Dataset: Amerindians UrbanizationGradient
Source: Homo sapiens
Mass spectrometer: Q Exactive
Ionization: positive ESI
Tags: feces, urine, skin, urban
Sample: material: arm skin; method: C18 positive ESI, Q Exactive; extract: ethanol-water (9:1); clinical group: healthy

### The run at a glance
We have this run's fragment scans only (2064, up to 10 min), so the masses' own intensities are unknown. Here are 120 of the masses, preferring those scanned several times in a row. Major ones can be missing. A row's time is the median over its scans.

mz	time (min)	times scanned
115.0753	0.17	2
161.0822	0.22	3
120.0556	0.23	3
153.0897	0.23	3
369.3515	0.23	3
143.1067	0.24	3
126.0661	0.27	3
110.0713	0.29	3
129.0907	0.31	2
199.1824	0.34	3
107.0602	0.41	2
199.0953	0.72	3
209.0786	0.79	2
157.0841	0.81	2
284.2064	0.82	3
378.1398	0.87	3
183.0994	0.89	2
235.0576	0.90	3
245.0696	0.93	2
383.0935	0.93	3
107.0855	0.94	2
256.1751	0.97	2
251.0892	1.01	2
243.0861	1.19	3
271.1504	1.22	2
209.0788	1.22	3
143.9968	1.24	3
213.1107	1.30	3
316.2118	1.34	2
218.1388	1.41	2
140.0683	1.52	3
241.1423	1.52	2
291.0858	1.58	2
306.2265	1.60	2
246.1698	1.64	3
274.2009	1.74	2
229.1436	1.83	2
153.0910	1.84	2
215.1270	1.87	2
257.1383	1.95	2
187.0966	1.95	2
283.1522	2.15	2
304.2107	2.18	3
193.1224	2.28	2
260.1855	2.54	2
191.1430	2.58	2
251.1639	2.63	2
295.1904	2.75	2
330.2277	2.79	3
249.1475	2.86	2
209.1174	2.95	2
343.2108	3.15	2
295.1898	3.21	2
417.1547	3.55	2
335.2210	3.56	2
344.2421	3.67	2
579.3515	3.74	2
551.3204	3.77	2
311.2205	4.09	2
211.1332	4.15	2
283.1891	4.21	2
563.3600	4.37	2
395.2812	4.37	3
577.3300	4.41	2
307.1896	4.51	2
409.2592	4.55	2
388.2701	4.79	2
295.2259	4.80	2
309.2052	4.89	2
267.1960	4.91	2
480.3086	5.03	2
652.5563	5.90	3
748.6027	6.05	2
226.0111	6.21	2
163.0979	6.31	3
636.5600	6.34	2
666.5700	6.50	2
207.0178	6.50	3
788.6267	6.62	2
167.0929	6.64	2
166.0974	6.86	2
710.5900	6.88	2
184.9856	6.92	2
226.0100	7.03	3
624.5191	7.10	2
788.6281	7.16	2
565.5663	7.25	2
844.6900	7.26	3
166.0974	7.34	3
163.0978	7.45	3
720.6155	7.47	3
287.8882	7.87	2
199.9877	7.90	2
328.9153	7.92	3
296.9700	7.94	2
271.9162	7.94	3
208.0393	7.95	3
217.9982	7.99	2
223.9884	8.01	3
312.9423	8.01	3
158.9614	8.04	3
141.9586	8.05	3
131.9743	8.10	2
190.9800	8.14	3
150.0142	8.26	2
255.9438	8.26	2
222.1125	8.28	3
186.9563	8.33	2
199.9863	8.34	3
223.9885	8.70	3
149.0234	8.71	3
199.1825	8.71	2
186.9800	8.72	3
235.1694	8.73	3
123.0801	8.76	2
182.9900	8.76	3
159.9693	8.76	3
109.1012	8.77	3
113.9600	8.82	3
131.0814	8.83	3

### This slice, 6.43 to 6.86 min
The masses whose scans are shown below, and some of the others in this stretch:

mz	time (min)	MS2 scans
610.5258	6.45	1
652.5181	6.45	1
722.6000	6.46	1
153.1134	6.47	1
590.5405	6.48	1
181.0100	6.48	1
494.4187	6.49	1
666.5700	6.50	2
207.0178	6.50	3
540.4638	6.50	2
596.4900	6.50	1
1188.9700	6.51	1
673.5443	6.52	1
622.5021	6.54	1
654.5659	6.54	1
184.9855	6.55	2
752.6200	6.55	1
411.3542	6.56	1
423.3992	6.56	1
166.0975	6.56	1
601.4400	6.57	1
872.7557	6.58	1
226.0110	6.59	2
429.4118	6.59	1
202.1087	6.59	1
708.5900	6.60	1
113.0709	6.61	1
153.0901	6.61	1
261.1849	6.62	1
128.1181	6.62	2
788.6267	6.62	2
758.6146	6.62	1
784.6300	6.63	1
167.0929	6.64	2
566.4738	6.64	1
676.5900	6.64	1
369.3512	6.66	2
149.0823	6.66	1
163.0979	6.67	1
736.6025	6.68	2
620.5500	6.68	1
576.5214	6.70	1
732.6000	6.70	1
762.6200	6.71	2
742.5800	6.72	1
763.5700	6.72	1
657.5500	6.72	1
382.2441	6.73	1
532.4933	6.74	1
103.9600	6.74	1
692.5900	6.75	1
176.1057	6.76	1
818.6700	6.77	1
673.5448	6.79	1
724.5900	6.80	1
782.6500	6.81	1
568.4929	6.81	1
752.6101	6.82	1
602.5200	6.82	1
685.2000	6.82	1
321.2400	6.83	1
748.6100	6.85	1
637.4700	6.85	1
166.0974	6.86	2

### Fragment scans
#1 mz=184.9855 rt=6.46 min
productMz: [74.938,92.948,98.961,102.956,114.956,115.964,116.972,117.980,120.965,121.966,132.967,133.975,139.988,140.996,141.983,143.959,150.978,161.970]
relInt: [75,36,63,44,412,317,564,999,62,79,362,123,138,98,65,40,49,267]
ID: Reads as inorganic or metal-containing ion.

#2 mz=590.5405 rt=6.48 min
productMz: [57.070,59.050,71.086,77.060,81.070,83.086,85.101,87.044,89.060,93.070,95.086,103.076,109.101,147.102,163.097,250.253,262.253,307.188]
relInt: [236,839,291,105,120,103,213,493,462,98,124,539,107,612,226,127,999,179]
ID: By mass alone: 109.101 C8H13+, 103.076 C5H11O2+, 95.086 C7H11+, 93.070 C7H9+, 89.060 C4H9O2+, 87.044 C4H7O2+, 85.101 C6H13+, 83.086 C6H11+, 81.070 C6H9+, 77.060 C3H9O2+, 71.086 C5H11+, 59.050 C3H7O+, 57.070 C4H9+. No confident formula. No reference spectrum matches.

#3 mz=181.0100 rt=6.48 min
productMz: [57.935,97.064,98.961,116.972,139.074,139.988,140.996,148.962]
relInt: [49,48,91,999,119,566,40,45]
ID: Reads as inorganic or metal-containing ion. This scan alone may not settle the call.

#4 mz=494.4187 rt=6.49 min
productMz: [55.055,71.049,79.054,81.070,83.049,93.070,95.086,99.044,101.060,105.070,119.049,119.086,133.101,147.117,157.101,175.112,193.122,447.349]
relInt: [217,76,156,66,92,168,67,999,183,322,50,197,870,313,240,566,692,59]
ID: C30H56NO4+; most likely C30H52O4 as [M+NH4]+. No structure assigned.
Peak assignments:
- 55.055: C4H7+
- 71.049: C4H7O+
- 79.054: C6H7+
- 81.070: C6H9+
- 83.049: C5H7O+
- 93.070: C7H9+
- 95.086: C7H11+
- 99.044: C5H7O2+
- 101.060: C5H9O2+
- 105.070: C8H9+
- 119.049: C8H7O+
- 119.086: C9H11+
- 147.117: C11H15+
- 157.101: C12H13+
- 175.112: C12H15O+
- 193.122: C12H17O2+

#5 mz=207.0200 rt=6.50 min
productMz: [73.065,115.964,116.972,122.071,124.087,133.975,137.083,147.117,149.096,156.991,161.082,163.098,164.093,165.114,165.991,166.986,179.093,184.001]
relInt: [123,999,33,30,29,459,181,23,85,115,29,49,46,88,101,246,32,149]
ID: No confident formula. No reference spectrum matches.

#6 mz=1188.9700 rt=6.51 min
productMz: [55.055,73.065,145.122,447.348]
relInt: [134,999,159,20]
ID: By mass alone: 73.065 C4H9O+, 55.055 C4H7+. No confident formula. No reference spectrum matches.

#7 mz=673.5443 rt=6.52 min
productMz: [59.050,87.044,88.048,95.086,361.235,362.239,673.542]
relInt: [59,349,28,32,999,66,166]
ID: By mass alone: 87.044 C4H7O2+, 59.050 C3H7O+. No confident formula. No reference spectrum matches.

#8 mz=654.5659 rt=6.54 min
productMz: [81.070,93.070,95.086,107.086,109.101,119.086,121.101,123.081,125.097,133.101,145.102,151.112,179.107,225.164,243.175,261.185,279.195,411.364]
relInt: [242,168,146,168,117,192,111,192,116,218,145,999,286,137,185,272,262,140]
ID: Candidate ion formulas, none certain: C39H76NO6+ 0.88. Top candidate: [M+NH4]+ of C39H72O6. Under C39H76NO6+: fragment formulas: 279.195 C17H27O3+, 261.185 C17H25O2+, 243.175 C17H23O+, 225.164 C17H21+, 179.107 C11H15O2+, 151.112 C10H15O+, 145.102 C11H13+, 119.086 C9H11+, 109.101 C8H13+, 107.086 C8H11+, 95.086 C7H11+, 93.070 C7H9+, 81.070 C6H9+. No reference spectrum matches.

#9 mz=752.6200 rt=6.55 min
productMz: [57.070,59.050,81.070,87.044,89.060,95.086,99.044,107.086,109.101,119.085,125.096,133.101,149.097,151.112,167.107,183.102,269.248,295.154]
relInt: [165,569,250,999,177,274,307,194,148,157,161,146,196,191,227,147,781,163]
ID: By mass alone: 151.112 C10H15O+, 149.097 C10H13O+, 119.085 C9H11+, 109.101 C8H13+, 107.086 C8H11+, 99.044 C5H7O2+, 95.086 C7H11+, 89.060 C4H9O2+, 87.044 C4H7O2+, 81.070 C6H9+, 59.050 C3H7O+, 57.070 C4H9+. Candidate ion formulas, none certain: C48H82NO5+ 0.48. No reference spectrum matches.

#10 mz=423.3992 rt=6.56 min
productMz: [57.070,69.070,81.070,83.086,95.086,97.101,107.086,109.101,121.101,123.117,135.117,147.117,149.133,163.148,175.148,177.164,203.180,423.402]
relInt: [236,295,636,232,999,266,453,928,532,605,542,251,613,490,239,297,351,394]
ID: Ion formula C31H51+; adduct and structure open.
Peak assignments:
- 57.070: C4H9+
- 69.070: C5H9+
- 81.070: C6H9+
- 83.086: C6H11+
- 95.086: C7H11+
- 97.101: C7H13+
- 107.086: C8H11+
- 109.101: C8H13+
- 123.117: C9H15+
- 135.117: C10H15+
- 147.117: C11H15+
- 149.133: C11H17+
- 163.148: C12H19+
- 175.148: C13H19+
- 177.164: C13H21+
- 203.180: C15H23+
- 423.402: precursor

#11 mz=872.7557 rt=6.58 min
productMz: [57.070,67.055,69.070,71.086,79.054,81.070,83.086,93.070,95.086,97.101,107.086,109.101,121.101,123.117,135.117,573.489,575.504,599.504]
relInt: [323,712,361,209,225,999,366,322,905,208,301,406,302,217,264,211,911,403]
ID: By mass alone: 135.117 C10H15+, 123.117 C9H15+, 109.101 C8H13+, 107.086 C8H11+, 97.101 C7H13+, 95.086 C7H11+, 93.070 C7H9+, 83.086 C6H11+, 81.070 C6H9+, 79.054 C6H7+, 71.086 C5H11+, 69.070 C5H9+, 67.055 C5H7+, 57.070 C4H9+. No confident formula. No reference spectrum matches.

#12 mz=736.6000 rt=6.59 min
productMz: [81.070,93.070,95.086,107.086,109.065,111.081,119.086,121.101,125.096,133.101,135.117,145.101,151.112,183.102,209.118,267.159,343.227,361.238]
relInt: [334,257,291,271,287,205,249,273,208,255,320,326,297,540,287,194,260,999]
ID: By mass alone: 151.112 C10H15O+, 145.101 C11H13+, 135.117 C10H15+, 119.086 C9H11+, 111.081 C7H11O+, 107.086 C8H11+, 95.086 C7H11+, 93.070 C7H9+, 81.070 C6H9+. Candidate ion formulas, none certain: C44H83NO5P+ 0.30. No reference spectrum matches.

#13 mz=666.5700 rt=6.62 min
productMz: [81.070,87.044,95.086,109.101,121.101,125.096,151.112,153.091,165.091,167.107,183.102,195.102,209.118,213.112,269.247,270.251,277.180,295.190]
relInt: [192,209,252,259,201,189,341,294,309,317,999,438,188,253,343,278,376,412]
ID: By mass alone: 151.112 C10H15O+, 109.101 C8H13+, 95.086 C7H11+, 87.044 C4H7O2+, 81.070 C6H9+. Candidate ion formulas, none certain: C40H76NO6+ 0.23. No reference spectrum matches.

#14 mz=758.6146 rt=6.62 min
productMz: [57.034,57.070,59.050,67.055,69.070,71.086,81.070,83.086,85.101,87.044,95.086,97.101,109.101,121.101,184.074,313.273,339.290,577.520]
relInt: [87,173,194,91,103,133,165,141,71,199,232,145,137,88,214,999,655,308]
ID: Candidate ion formulas, none certain: C43H84NO9+ 0.86. Top candidate: [M+H]+ of C43H83NO9. Under C43H84NO9+: fragments: 577.520 C37H69O4+, 339.290 C21H39O3+, 313.273 C19H37O3+, 109.101 C8H13+, 97.101 C7H13+, 95.086 C7H11+, 87.044 C4H7O2+, 85.101 C6H13+, 83.086 C6H11+, 81.070 C6H9+, 71.086 C5H11+, 69.070 C5H9+, 67.055 C5H7+, 59.050 C3H7O+, 57.070 C4H9+, 57.034 C3H5O+. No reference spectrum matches.

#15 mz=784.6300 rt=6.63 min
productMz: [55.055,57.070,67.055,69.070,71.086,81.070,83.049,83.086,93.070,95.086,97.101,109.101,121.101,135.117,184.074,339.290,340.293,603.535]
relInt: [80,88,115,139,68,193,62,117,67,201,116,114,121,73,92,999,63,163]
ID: By mass alone: 135.117 C10H15+, 109.101 C8H13+, 97.101 C7H13+, 95.086 C7H11+, 93.070 C7H9+, 83.086 C6H11+, 83.049 C5H7O+, 81.070 C6H9+, 71.086 C5H11+, 69.070 C5H9+, 67.055 C5H7+, 57.070 C4H9+, 55.055 C4H7+. No confident formula. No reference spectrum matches.

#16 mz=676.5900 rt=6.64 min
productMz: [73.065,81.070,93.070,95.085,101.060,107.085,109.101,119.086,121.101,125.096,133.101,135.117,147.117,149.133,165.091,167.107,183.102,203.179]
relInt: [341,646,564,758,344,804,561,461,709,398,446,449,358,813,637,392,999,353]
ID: C42H78NO5+; most likely C42H74O5 as [M+NH4]+. No structure assigned. This scan alone may not settle the call.
Peak assignments:
- 73.065: C4H9O+
- 81.070: C6H9+
- 93.070: C7H9+
- 95.085: C7H11+
- 101.060: C5H9O2+
- 107.085: C8H11+
- 109.101: C8H13+
- 119.086: C9H11+
- 135.117: C10H15+
- 147.117: C11H15+
- 149.133: C11H17+
- 165.091: C10H13O2+
- 167.107: C10H15O2+
- 183.102: C10H15O3+
- 203.179: C15H23+

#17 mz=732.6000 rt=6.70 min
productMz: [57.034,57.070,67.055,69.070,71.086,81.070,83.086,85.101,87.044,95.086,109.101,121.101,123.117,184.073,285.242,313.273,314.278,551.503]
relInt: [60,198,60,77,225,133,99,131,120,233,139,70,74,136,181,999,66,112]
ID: Ion formula probably C41H82NO9+. Likely class: Sphingolipids. This scan alone may not settle the call.
Peak assignments:
- 57.034: C3H5O+
- 57.070: C4H9+
- 67.055: C5H7+
- 69.070: C5H9+
- 71.086: C5H11+
- 81.070: C6H9+
- 83.086: C6H11+
- 85.101: C6H13+
- 87.044: C4H7O2+
- 95.086: C7H11+
- 109.101: C8H13+
- 123.117: C9H15+
- 285.242: C17H33O3+
- 313.273: C19H37O3+
- 551.503: C35H67O4+

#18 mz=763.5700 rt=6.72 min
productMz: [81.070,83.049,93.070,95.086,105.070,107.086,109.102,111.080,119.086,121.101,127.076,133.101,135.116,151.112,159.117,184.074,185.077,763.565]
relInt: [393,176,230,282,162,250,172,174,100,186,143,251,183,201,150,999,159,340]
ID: Ion formula probably C44H80N2O6P+. This scan alone may not settle the call.
Peak assignments:
- 81.070: C6H9+
- 83.049: C5H7O+
- 93.070: C7H9+
- 95.086: C7H11+
- 105.070: C8H9+
- 107.086: C8H11+
- 109.102: C8H13+
- 111.080: C7H11O+
- 119.086: C9H11+
- 127.076: C7H11O2+
- 135.116: C10H15+
- 151.112: C10H15O+
- 159.117: C12H15+
- 184.074: C5H15NO4P+

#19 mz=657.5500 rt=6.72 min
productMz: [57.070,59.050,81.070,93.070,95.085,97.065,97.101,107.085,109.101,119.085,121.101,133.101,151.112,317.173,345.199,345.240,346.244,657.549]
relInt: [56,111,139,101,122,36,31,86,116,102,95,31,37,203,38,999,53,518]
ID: By mass alone: 119.085 C9H11+, 109.101 C8H13+, 107.085 C8H11+, 95.085 C7H11+, 93.070 C7H9+, 81.070 C6H9+, 59.050 C3H7O+, 57.070 C4H9+. No confident formula. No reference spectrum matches.

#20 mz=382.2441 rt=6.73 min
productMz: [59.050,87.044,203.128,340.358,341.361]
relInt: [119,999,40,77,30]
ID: C17H36NO8+; most likely C17H32O8 as [M+NH4]+. No structure assigned.
Peak assignments:
- 59.050: C3H7O+
- 87.044: C4H7O2+

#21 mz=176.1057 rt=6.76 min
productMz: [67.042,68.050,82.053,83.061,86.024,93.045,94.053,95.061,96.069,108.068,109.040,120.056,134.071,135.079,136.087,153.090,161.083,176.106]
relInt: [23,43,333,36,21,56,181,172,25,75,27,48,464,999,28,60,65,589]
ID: No confident formula. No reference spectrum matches.

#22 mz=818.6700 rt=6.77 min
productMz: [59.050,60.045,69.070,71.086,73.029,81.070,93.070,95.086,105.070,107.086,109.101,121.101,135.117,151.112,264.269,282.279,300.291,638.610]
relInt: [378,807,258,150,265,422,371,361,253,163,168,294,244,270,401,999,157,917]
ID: Ion formula probably C46H92NO10+.
Peak assignments:
- 59.050: C3H7O+
- 60.045: C2H6NO+
- 69.070: C5H9+
- 71.086: C5H11+
- 73.029: C3H5O2+
- 81.070: C6H9+
- 93.070: C7H9+
- 95.086: C7H11+
- 105.070: C8H9+
- 107.086: C8H11+
- 109.101: C8H13+
- 135.117: C10H15+
- 151.112: C10H15O+
- 264.269: C18H34N+
- 282.279: C18H36NO+
- 300.291: C18H38NO2+
- 638.610: C40H80NO4+

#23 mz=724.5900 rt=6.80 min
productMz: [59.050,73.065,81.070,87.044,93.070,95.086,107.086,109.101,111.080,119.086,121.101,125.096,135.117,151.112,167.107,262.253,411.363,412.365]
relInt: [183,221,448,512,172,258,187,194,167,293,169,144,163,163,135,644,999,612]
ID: By mass alone: 151.112 C10H15O+, 135.117 C10H15+, 119.086 C9H11+, 109.101 C8H13+, 107.086 C8H11+, 95.086 C7H11+, 93.070 C7H9+, 87.044 C4H7O2+, 81.070 C6H9+, 73.065 C4H9O+, 59.050 C3H7O+. No confident formula. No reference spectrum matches.

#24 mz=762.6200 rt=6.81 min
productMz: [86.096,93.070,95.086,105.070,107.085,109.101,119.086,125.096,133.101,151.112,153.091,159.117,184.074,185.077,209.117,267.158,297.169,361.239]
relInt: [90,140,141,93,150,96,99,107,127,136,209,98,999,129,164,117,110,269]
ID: By mass alone: 159.117 C12H15+, 119.086 C9H11+, 109.101 C8H13+, 107.085 C8H11+, 105.070 C8H9+, 95.086 C7H11+, 93.070 C7H9+, 86.096 C5H12N+. No confident formula. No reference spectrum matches.

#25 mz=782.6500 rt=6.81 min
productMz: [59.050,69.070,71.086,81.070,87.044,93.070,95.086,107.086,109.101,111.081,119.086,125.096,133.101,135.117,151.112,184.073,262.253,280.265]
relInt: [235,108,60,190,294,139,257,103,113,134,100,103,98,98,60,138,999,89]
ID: Tentatively the lipid HexCer 40:2;O2 (C46H87NO8, [M+H]+).
Peak assignments:
- 59.050: C3H7O+
- 69.070: C5H9+
- 71.086: C5H11+
- 81.070: C6H9+
- 87.044: C4H7O2+
- 93.070: C7H9+
- 95.086: C7H11+
- 107.086: C8H11+
- 109.101: C8H13+
- 111.081: C7H11O+
- 119.086: C9H11+
- 135.117: C10H15+
- 151.112: C10H15O+
- 262.253: C18H32N+
- 280.265: C18H34NO+

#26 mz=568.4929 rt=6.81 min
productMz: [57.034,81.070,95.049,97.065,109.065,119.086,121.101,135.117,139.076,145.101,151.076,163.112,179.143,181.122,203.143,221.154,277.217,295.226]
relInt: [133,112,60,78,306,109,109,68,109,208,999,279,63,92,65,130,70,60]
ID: Candidate ion formulas, none certain: C34H66NO5+ 0.89. Top candidate: [M+NH4]+ of C34H62O5. Under C34H66NO5+: fragment formulas: 295.226 C18H31O3+, 277.217 C18H29O2+, 221.154 C14H21O2+, 203.143 C14H19O+, 181.122 C11H17O2+, 179.143 C12H19O+, 163.112 C11H15O+, 151.076 C9H11O2+, 145.101 C11H13+, 139.076 C8H11O2+, 135.117 C10H15+, 119.086 C9H11+, 109.065 C7H9O+, 97.065 C6H9O+, 95.049 C6H7O+, 81.070 C6H9+, 57.034 C3H5O+. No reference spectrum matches.

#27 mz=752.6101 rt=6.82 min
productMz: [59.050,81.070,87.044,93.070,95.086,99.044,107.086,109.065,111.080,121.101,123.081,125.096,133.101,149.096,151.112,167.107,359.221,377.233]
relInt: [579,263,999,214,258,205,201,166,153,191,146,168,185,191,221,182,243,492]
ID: By mass alone: 151.112 C10H15O+, 149.096 C10H13O+, 107.086 C8H11+, 95.086 C7H11+, 93.070 C7H9+, 87.044 C4H7O2+, 81.070 C6H9+, 59.050 C3H7O+. No confident formula. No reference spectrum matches.

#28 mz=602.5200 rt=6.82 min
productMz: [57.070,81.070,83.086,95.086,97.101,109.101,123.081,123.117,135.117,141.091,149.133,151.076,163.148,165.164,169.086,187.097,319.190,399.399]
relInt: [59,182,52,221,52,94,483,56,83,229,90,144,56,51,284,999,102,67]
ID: By mass alone: 165.164 C12H21+, 163.148 C12H19+, 149.133 C11H17+, 135.117 C10H15+, 123.117 C9H15+, 109.101 C8H13+, 97.101 C7H13+, 95.086 C7H11+, 83.086 C6H11+, 81.070 C6H9+, 57.070 C4H9+. No confident formula. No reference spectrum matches.

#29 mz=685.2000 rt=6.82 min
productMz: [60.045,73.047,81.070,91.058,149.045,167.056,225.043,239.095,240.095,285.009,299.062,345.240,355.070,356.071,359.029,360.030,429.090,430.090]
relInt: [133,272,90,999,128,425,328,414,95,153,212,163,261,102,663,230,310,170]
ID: By mass alone: 81.070 C6H9+, 60.045 C2H6NO+. No confident formula. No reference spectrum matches.

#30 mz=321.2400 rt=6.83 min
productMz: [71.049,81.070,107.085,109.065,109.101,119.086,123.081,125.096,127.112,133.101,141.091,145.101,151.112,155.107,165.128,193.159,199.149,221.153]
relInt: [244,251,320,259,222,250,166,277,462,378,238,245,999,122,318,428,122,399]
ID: C18H34NaO3+; most likely C18H34O3 as [M+Na]+. No structure assigned. Another ion of the same compound would help confirm this.
Peak assignments:
- 71.049: C4H7O+
- 81.070: C6H9+
- 107.085: C8H11+
- 109.065: C7H9O+
- 109.101: C8H13+
- 119.086: C9H11+
- 127.112: C8H15O+
- 141.091: C8H13O2+
- 145.101: C11H13+
- 151.112: C10H15O+
- 155.107: C9H15O2+
- 165.128: C11H17O+
- 193.159: C13H21O+

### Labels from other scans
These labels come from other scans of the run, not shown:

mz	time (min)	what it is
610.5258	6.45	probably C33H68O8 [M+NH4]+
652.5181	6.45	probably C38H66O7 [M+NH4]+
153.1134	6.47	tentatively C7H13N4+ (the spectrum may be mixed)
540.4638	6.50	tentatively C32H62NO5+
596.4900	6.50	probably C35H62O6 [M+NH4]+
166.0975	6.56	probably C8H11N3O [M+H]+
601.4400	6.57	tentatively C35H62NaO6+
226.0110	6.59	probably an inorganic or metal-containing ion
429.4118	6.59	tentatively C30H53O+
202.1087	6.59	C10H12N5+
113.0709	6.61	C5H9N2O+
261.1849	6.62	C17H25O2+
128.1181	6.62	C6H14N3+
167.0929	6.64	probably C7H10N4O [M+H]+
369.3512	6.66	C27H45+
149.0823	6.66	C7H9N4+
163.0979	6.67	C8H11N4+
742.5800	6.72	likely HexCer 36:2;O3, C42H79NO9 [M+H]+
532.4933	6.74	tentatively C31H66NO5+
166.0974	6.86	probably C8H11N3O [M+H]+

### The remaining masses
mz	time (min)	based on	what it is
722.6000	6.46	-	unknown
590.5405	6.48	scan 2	unknown
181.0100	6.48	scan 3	probably an inorganic or metal-containing ion
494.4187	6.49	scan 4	probably C30H52O4 [M+NH4]+
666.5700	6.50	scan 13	unknown
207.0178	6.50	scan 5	unknown
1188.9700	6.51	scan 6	unknown
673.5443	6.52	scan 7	unknown
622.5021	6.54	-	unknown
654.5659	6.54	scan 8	unknown
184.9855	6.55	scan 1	probably an inorganic or metal-containing ion
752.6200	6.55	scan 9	unknown
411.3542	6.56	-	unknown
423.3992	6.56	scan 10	C31H51+
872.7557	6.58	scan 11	unknown
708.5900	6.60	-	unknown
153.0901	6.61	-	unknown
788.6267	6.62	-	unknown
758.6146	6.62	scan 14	unknown
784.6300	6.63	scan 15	unknown
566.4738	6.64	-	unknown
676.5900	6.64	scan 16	probably C42H74O5 [M+NH4]+
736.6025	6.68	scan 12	unknown
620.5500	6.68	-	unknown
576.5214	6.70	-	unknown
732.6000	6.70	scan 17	tentatively C41H82NO9+
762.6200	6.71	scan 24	unknown
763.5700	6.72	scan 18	tentatively C44H80N2O6P+
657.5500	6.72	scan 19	unknown
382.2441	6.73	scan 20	probably C17H32O8 [M+NH4]+
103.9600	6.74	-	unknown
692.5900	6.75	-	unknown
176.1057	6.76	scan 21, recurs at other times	unknown (perhaps background, or a peak's tail)
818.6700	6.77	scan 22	tentatively C46H92NO10+
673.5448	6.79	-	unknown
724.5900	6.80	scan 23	unknown
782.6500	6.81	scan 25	tentatively HexCer 40:2;O2, C46H87NO8 [M+H]+
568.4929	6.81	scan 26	unknown
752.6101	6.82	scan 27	unknown
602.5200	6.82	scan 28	unknown
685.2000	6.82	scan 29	unknown
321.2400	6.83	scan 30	probably C18H34O3 [M+Na]+
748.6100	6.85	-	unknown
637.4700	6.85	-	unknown